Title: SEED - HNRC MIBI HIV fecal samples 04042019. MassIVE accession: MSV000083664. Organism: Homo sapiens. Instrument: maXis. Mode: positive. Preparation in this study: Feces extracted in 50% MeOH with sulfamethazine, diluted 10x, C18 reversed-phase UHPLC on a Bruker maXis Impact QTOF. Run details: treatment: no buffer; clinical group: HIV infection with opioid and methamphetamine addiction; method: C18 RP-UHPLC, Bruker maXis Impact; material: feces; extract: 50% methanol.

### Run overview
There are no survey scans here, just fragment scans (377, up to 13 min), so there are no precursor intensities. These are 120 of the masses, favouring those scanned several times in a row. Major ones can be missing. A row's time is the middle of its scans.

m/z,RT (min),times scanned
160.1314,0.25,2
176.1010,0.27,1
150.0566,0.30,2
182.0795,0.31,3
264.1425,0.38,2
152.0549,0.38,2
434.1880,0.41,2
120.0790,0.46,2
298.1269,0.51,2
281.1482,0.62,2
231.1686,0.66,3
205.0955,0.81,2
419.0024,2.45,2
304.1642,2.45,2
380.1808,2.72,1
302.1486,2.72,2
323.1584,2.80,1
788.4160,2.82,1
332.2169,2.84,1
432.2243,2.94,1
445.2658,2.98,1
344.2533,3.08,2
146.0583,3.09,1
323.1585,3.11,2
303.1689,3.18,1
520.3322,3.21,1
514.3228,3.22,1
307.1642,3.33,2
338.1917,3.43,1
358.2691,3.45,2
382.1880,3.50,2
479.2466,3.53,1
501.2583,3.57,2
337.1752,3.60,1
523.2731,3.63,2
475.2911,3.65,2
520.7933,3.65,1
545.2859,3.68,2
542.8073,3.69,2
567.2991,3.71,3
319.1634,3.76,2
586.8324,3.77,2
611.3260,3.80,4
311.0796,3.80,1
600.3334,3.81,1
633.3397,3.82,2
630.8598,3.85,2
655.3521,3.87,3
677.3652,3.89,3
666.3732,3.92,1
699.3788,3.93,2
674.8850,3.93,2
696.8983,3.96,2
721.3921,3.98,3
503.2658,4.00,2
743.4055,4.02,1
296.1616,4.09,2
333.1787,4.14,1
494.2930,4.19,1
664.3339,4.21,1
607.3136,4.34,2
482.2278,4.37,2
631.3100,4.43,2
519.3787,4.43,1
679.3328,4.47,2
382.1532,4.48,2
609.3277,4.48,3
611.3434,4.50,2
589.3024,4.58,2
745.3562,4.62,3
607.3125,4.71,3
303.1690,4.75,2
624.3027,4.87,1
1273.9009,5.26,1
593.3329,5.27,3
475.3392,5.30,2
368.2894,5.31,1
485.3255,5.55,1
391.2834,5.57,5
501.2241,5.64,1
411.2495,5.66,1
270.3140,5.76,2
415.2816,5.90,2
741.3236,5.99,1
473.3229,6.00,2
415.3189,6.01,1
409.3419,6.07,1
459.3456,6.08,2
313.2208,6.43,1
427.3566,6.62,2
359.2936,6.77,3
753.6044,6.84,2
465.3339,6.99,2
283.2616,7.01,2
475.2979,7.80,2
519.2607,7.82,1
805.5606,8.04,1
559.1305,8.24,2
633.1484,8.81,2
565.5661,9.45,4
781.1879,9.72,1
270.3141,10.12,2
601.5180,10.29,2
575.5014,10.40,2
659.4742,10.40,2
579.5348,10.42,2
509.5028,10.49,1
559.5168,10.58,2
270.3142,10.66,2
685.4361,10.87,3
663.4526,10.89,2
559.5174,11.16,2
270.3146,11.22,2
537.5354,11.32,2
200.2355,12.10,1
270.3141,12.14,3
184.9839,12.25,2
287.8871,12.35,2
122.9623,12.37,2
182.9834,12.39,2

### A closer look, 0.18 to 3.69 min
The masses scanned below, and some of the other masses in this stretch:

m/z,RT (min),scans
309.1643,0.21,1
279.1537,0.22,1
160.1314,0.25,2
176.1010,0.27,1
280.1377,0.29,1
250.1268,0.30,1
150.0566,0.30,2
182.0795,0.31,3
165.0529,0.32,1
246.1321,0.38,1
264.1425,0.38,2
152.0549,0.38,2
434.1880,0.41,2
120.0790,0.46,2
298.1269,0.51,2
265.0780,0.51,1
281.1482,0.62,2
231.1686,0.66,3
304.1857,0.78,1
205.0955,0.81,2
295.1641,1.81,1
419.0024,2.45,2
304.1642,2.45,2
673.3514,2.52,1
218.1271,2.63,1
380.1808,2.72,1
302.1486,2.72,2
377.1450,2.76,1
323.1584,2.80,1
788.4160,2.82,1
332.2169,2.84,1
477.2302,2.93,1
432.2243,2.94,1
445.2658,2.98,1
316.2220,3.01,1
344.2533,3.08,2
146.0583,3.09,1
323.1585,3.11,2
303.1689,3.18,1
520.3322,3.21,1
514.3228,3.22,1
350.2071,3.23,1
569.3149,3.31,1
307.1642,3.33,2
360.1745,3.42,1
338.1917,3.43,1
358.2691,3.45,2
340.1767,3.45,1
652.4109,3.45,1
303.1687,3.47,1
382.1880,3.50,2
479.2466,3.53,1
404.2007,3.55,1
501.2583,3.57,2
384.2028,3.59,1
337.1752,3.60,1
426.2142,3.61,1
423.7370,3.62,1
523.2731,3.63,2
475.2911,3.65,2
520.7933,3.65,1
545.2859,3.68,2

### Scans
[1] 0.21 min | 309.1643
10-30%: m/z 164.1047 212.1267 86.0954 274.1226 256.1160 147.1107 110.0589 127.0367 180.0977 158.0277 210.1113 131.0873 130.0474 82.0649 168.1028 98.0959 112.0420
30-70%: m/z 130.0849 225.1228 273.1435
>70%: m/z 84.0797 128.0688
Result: Formula C12H24N2O7, ion [M+H]+. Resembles fructosyl-lysine (NC(CCCCNCC(=O)C(O)C(O)C(O)CO)C(=O)O) but not peak for peak; possibly an isomer.
Peak formulas, by exact mass: 82.0649 C5H8N+ | 84.0797 C5H10N+ | 86.0954 C5H12N+ | 98.0959 C6H12N+ | 110.0589 C6H8NO+ | 127.0367 C6H7O3+ | 128.0688 C6H10NO2+ | 130.0849 C6H12NO2+ | 147.1107 C6H15N2O2+ | 164.1047 C10H14NO+ | 210.1113 C11H16NO3+ | 212.1267 C11H18NO3+ | 225.1228 C11H17N2O3+ | 273.1435 C12H21N2O5+

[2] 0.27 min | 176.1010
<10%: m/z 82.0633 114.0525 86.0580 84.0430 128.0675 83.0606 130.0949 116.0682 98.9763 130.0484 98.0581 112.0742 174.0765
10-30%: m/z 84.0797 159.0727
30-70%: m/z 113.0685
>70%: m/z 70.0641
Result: Tentative: Citrulline (C6H13N3O3, [M+H]+), NC(=O)NCCCC(N)C(=O)O, or a close isomer.
Peak formulas, by exact mass: 70.0641 C4H8N+ | 86.0580 C4H8NO+ | 113.0685 C5H9N2O+ | 114.0525 C5H8NO2+ | 116.0682 C5H10NO2+

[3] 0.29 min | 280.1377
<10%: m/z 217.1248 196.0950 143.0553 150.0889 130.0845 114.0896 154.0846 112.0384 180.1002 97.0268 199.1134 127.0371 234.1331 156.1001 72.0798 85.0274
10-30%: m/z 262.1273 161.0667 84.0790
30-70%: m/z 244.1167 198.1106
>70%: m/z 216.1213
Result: Level 3: related to the [M+H]+ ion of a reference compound, CC(C)(C)C(N)C(=O)OCC(=O)C(O)C(O)C(O)CO, with -CH2 (-14.0157 Da). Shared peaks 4, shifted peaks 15. That gives C11H21NO7 ([M+H]+). The link is tentative.
Peak formulas, by exact mass: 72.0798 C4H10N+ | 84.0790 C5H10N+ | 85.0274 C4H5O2+ | 97.0268 C5H5O2+ | 114.0896 C6H12NO+ | 130.0845 C6H12NO2+ | 150.0889 C9H12NO+ | 154.0846 C8H12NO2+ | 156.1001 C8H14NO2+ | 196.0950 C10H14NO3+ | 198.1106 C10H16NO3+ | 216.1213 C10H18NO4+ | 234.1331 C10H20NO5+ | 244.1167 C11H18NO5+ | 262.1273 C11H20NO6+

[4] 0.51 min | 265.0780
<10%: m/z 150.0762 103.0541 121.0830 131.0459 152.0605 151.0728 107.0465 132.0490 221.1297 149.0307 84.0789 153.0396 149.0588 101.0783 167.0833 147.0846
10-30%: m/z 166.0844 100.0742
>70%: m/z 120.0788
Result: Tentative formulas, best first: C10H12F3N2O3+ 0.14; C8H17N4O2S2+ 0.08. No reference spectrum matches.

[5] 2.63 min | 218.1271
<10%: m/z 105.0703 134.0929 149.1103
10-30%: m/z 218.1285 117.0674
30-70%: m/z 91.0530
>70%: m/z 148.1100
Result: C12H16N3O+; most likely C12H15N3O as [M+H]+. No structure assigned. Confidence 0.98.
Peak formulas, by exact mass: 91.0530 C7H7+ | 117.0674 C9H9+ | 148.1100 C10H14N+ | 218.1285 precursor

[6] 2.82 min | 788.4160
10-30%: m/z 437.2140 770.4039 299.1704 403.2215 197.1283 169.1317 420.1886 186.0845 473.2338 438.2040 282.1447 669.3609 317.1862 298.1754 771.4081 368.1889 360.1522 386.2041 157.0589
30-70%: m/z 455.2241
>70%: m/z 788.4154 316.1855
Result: Neutral losses: H2O to 770.4039. Formula: undetermined. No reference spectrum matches.

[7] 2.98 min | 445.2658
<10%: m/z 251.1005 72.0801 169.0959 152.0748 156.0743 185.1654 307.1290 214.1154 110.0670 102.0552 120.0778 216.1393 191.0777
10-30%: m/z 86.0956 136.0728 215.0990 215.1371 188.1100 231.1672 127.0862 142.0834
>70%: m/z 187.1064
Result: C20H37N4O7+; most likely C20H36N4O7 as [M+H]+. No structure assigned. Confidence 0.93.
Peak formulas, by exact mass: 72.0801 C4H10N+ | 86.0956 C5H12N+ | 102.0552 C4H8NO2+ | 127.0862 C6H11N2O+ | 156.0743 C6H10N3O2+ | 169.0959 C8H13N2O2+ | 187.1064 C8H15N2O3+ | 214.1154 C9H16N3O3+ | 215.0990 C9H15N2O4+ | 215.1371 C10H19N2O3+ | 231.1672 C11H23N2O3+
Structure candidates for C20H36N4O7 [M+H]+, most likely first: CC(C)CC(NC(=O)C(NC(=O)C(N)CC(=O)O)C(C)C)C(=O)NC(C(=O)O)C(C)C (in silico) 16% | CCC(C)C(NC(=O)C(NC(=O)C(N)CC(=O)O)C(C)C)C(=O)NC(C(=O)O)C(C)C (in silico) 5% | something else 79%

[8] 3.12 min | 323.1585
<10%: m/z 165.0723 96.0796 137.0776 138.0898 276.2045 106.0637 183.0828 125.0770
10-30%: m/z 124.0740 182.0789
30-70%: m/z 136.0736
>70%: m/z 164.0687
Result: Best ion formula, uncertain: C16H23N2O5+. Confidence 0.51.
Peak formulas, by exact mass: 124.0740 C7H10NO+ | 136.0736 C8H10NO+ | 164.0687 C9H10NO2+ | 182.0789 C9H12NO3+

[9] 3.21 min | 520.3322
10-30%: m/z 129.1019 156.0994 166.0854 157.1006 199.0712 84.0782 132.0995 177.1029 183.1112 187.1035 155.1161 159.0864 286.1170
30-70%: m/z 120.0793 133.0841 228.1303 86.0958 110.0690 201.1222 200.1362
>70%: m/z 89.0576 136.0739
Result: Best ion formula, uncertain: C22H50NO12+. Confidence 0.59.
Peak formulas, by exact mass: 89.0576 C4H9O2+ | 133.0841 C6H13O3+ | 156.0994 C8H14NO2+ | 157.1006 C12H13+ | 166.0854 C9H12NO2+

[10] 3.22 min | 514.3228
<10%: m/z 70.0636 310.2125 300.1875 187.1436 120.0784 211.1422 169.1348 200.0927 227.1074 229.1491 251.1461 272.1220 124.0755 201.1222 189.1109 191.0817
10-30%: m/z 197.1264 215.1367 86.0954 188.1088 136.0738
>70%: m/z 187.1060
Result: Best ion formula, uncertain: C24H44N5O7+. Confidence 0.67.
Peak formulas, by exact mass: 70.0636 C4H8N+ | 86.0954 C5H12N+ | 136.0738 C8H10NO+ | 187.1060 C8H15N2O3+ | 187.1436 C9H19N2O2+ | 197.1264 C10H17N2O2+ | 215.1367 C10H19N2O3+ | 300.1875 C14H26N3O4+ | 310.2125 C21H28NO+

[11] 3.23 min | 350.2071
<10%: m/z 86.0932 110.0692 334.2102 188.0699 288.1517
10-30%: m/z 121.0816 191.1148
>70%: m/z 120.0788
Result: [M+H]+ of C18H27N3O4; a weak lead is Ala-Phe-Leu, CC(C)CC(NC(=O)C(Cc1ccccc1)NC(=O)C(C)N)C(=O)O or something close to it. Confidence 0.52.
Peak formulas, by exact mass: 110.0692 C5H8N3+ | 120.0788 C8H10N+ | 188.0699 C11H10NO2+ | 191.1148 C11H15N2O+
Structure candidates for C18H27N3O4 [M+H]+, most likely first: Ala-Phe-Leu, CC(C)CC(NC(=O)C(Cc1ccccc1)NC(=O)C(C)N)C(=O)O 6% | Ala-Phe-Ile, CCC(C)C(NC(=O)C(Cc1ccccc1)NC(=O)C(C)N)C(=O)O 4% | something else 90%

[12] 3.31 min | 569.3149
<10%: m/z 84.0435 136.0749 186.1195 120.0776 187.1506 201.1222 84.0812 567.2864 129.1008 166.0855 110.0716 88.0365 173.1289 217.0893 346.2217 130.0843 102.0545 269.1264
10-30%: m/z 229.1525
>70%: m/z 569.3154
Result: By mass alone: 102.0545 C4H8NO2+, 84.0812 C5H10N+, 84.0435 C4H6NO+. Often a marker: 84.0812 (lysine or pipecolate immonium), 84.0435 (glutamate or glutamine fragment); isomers are possible. Formula: undetermined. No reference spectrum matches.

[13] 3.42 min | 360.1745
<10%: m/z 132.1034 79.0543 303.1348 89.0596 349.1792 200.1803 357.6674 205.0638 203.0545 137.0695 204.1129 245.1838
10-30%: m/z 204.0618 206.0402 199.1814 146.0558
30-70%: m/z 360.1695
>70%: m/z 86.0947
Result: Best ion formula, uncertain: C15H26N3O7+. This spectrum alone may not be enough to confirm it. Confidence 0.54.
Peak formulas, by exact mass: 79.0543 C6H7+ | 86.0947 C5H12N+ | 89.0596 C4H9O2+ | 137.0695 C7H9N2O+ | 203.0545 C8H11O6+ | 245.1838 C12H25N2O3+ | 360.1695 precursor

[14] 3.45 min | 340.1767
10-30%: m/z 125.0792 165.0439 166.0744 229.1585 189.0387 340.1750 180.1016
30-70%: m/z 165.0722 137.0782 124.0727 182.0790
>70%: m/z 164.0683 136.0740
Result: Best ion formula, uncertain: C14H30NO6S+. A better scan would help confirm this. Confidence 0.74.
Peak formulas, by exact mass: 136.0740 C8H10NO+ | 164.0683 C9H10NO2+ | 180.1016 C10H14NO2+ | 182.0790 C9H12NO3+ | 229.1585 C13H25OS+ | 340.1750 precursor

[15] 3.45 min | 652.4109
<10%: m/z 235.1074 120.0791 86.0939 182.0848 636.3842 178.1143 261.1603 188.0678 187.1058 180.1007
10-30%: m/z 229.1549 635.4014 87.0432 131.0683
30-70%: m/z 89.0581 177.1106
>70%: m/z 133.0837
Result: Best ion formula, uncertain: C28H62NO15+. Confidence 0.86.
Peak formulas, by exact mass: 87.0432 C4H7O2+ | 89.0581 C4H9O2+ | 131.0683 C6H11O3+ | 133.0837 C6H13O3+ | 177.1106 C8H17O4+ | 180.1007 C10H14NO2+ | 188.0678 C11H10NO2+ | 229.1549 C16H21O+ | 235.1074 C17H15O+ | 261.1603 C20H21+

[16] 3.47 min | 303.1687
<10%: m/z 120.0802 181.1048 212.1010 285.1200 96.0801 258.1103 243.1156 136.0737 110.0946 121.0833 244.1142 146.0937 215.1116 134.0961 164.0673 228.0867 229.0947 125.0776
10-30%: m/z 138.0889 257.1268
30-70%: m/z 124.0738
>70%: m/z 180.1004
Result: Best ion formula, uncertain: C17H23N2O3+. Confidence 0.53.
Peak formulas, by exact mass: 96.0801 C6H10N+ | 110.0946 C7H12N+ | 120.0802 C8H10N+ | 121.0833 C5H13O3+ | 124.0738 C7H10NO+ | 134.0961 C9H12N+ | 136.0737 C8H10NO+ | 138.0889 C8H12NO+ | 146.0937 C10H12N+ | 180.1004 C10H14NO2+ | 229.0947 C13H13N2O2+ | 257.1268 C15H17N2O2+ | 258.1103 C15H16NO3+

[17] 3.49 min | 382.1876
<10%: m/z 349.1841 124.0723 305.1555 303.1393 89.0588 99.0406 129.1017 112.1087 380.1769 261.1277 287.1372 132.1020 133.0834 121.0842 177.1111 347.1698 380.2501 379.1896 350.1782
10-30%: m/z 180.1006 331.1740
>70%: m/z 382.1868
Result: By mass alone: 129.1017 C6H13N2O+, 121.0842 C5H13O3+, 89.0588 C4H9O2+. Often a marker: 89.0588 (polyethylene glycol unit); isomers are possible. Formula: undetermined. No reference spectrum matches.

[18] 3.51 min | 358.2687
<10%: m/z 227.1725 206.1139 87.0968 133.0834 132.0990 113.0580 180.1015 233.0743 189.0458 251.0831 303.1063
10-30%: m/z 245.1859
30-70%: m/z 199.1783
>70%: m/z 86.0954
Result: C18H36N3O4+; most likely C18H35N3O4 as [M+H]+. No structure assigned. Confidence 0.97.
Peak formulas, by exact mass: 86.0954 C5H12N+ | 199.1783 C11H23N2O+ | 227.1725 C12H23N2O2+
Structure candidates for C18H35N3O4 [M+H]+, most likely first: Leu-leu-leu, CC(C)CC(N)C(=O)NC(CC(C)C)C(=O)NC(CC(C)C)C(=O)O 15% | Ile-Ile-Ile, CCC(C)C(N)C(=O)NC(C(=O)NC(C(=O)O)C(C)CC)C(C)CC 4% | something else 81%

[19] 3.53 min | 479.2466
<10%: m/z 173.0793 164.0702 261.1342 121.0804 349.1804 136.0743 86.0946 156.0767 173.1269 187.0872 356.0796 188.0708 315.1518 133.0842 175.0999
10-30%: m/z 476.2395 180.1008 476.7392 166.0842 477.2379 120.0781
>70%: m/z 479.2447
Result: By mass alone: 86.0946 C5H12N+. Often a marker: 86.0946 (leucine or isoleucine immonium); isomers are possible. Formula: undetermined. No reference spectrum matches.

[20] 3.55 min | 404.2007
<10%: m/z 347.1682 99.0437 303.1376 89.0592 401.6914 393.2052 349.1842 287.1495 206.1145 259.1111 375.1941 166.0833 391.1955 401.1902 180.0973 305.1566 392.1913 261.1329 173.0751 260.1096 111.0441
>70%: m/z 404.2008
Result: Best ion formula, uncertain: C20H31NNaO6+. This ion alone may not settle the call. Confidence 0.52.
Peak formulas, by exact mass: 89.0592 C4H9O2+ | 99.0437 C5H7O2+ | 111.0441 C6H7O2+ | 173.0751 C6H14NaO4+ | 180.0973 C8H15NNaO2+ | 259.1111 C10H20NaO6+ | 404.2008 precursor

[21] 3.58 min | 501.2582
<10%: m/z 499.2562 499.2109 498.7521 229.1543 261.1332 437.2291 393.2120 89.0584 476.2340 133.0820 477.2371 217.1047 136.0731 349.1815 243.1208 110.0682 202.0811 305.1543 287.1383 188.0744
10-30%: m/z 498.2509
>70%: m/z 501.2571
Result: By mass alone: 89.0584 C4H9O2+. Often a marker: 89.0584 (polyethylene glycol unit); isomers are possible. Formula: undetermined. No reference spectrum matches.

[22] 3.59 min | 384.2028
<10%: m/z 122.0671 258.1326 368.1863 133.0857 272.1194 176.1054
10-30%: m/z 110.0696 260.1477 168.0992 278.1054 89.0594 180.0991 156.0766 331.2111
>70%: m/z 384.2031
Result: [M+Na]+ of C23H27N3O; best candidate, uncertain: Prenoxdiazine, c1ccc(C(Cc2noc(CCN3CCCCC3)n2)c2ccccc2)cc1. A better scan would help confirm this. Confidence 0.58.
Peak formulas, by exact mass: 110.0696 C5H8N3+ | 122.0671 C4H9N3Na+ | 156.0766 C9H11NNa+ | 176.1054 C11H14NO+ | 331.2111 C23H27N2+ | 384.2031 precursor
Structure candidates for C23H27N3O [M+Na]+, most likely first: Prenoxdiazine, c1ccc(C(Cc2noc(CCN3CCCCC3)n2)c2ccccc2)cc1 58% | something else 42%

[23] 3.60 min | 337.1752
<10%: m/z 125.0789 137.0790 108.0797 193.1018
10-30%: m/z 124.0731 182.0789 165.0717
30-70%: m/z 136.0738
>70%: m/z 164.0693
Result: Best ion formula, uncertain: C17H25N2O5+. Confidence 0.54.
Peak formulas, by exact mass: 124.0731 C7H10NO+ | 136.0738 C8H10NO+ | 164.0693 C9H10NO2+ | 182.0789 C9H12NO3+

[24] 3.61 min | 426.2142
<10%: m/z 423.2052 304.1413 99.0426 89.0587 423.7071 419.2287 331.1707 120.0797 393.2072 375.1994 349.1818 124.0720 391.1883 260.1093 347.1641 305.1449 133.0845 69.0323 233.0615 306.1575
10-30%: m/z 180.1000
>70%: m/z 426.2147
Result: By mass alone: 120.0797 C8H10N+, 89.0587 C4H9O2+. Often a marker: 89.0587 (polyethylene glycol unit); isomers are possible. Formula: undetermined. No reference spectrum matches.

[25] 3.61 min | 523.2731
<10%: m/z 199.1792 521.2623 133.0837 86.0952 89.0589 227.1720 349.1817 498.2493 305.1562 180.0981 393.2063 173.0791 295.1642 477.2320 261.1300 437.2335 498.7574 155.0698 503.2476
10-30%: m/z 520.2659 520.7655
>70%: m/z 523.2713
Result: By mass alone: 89.0589 C4H9O2+, 86.0952 C5H12N+. Often a marker: 89.0589 (polyethylene glycol unit), 86.0952 (leucine or isoleucine immonium); isomers are possible. Formula: undetermined. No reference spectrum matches.

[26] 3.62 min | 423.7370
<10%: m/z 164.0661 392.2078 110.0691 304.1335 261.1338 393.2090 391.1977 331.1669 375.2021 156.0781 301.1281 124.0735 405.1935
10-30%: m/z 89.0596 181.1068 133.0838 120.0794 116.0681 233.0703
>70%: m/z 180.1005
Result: By mass alone: 120.0794 C8H10N+, 116.0681 C5H10NO2+, 89.0596 C4H9O2+. Formula: undetermined. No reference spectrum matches.

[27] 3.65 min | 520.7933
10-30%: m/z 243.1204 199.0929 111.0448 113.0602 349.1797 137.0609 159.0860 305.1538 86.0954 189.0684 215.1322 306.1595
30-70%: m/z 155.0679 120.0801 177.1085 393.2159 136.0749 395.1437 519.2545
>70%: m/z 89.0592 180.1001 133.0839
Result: By mass alone: 120.0801 C8H10N+, 89.0592 C4H9O2+, 86.0954 C5H12N+. Often a marker: 120.0801 (phenylalanine immonium), 89.0592 (polyethylene glycol unit), 86.0954 (leucine or isoleucine immonium); isomers are possible. Formula: undetermined. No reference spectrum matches.

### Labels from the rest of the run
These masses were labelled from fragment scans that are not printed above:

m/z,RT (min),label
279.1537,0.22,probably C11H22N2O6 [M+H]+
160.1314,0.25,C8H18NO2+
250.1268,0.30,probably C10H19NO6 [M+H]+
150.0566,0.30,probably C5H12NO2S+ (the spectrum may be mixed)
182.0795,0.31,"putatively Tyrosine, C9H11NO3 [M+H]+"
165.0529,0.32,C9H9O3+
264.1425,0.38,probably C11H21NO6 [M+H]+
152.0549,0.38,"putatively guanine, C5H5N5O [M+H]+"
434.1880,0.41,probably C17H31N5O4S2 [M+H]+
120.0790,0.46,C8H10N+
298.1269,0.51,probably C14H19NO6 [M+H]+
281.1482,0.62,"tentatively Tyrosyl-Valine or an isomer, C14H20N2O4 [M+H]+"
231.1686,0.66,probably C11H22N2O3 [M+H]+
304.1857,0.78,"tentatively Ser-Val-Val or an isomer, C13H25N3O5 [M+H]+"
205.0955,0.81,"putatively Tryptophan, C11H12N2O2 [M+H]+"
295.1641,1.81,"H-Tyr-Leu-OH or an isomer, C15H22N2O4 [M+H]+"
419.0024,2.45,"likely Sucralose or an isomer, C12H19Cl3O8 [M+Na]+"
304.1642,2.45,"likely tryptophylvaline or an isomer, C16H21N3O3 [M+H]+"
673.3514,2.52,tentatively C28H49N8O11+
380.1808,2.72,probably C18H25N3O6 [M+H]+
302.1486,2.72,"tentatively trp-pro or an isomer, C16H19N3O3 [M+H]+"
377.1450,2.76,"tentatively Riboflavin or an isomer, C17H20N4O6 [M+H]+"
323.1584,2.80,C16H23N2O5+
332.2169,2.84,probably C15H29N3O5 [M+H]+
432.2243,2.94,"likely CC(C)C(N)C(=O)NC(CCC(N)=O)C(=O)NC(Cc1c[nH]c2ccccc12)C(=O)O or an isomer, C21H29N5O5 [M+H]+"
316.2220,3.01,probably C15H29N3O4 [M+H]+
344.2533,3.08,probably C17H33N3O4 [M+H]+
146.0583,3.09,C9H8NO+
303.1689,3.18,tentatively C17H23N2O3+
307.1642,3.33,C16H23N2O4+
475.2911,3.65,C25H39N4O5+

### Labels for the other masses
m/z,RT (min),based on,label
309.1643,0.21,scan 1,"tentatively fructosyl-lysine or an isomer, C12H24N2O7 [M+H]+"
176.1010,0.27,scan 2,"tentatively Citrulline or an isomer, C6H13N3O3 [M+H]+"
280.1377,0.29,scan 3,probably C11H21NO7 [M+H]+
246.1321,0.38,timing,probably [M+H-H2O]+ of the molecule that gives 264.1425 (C11H21NO6)
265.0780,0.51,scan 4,unlabelled
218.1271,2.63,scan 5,probably C12H15N3O [M+H]+
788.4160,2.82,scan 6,unlabelled
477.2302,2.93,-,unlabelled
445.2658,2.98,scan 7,probably C20H36N4O7 [M+H]+
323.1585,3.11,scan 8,tentatively C16H23N2O5+
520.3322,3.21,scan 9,tentatively C22H50NO12+
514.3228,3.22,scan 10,tentatively C24H44N5O7+
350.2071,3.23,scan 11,"tentatively Ala-Phe-Leu or an isomer, C18H27N3O4 [M+H]+"
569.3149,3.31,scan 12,unlabelled
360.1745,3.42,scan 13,tentatively C15H26N3O7+
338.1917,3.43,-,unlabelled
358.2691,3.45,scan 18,probably C18H35N3O4 [M+H]+
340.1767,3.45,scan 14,tentatively C14H30NO6S+
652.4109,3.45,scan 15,tentatively C28H62NO15+
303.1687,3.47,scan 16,tentatively C17H23N2O3+
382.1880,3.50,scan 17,unlabelled
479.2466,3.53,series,"probably an ethoxylated polymer, one of a series 44.026 Da apart in neutral mass"
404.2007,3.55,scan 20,tentatively C20H31NNaO6+
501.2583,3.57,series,"probably an ethoxylated polymer, one of a series 44.026 Da apart in neutral mass"
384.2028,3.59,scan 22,"tentatively Prenoxdiazine, C23H27N3O [M+Na]+"
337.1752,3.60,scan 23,tentatively C17H25N2O5+
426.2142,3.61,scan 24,unlabelled
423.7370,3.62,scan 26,unlabelled
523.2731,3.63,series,"probably an ethoxylated polymer, one of a series 44.026 Da apart in neutral mass"
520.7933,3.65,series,"probably an ethoxylated polymer, one of a series 44.026 Da apart in neutral mass"
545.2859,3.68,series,"probably an ethoxylated polymer, one of a series 44.026 Da apart in neutral mass"

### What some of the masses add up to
- At 0.38 min, 2 masses probably come from one molecule, C11H21NO6: 264.1425 [M+H]+ and 246.1321 [M+H-H2O]+.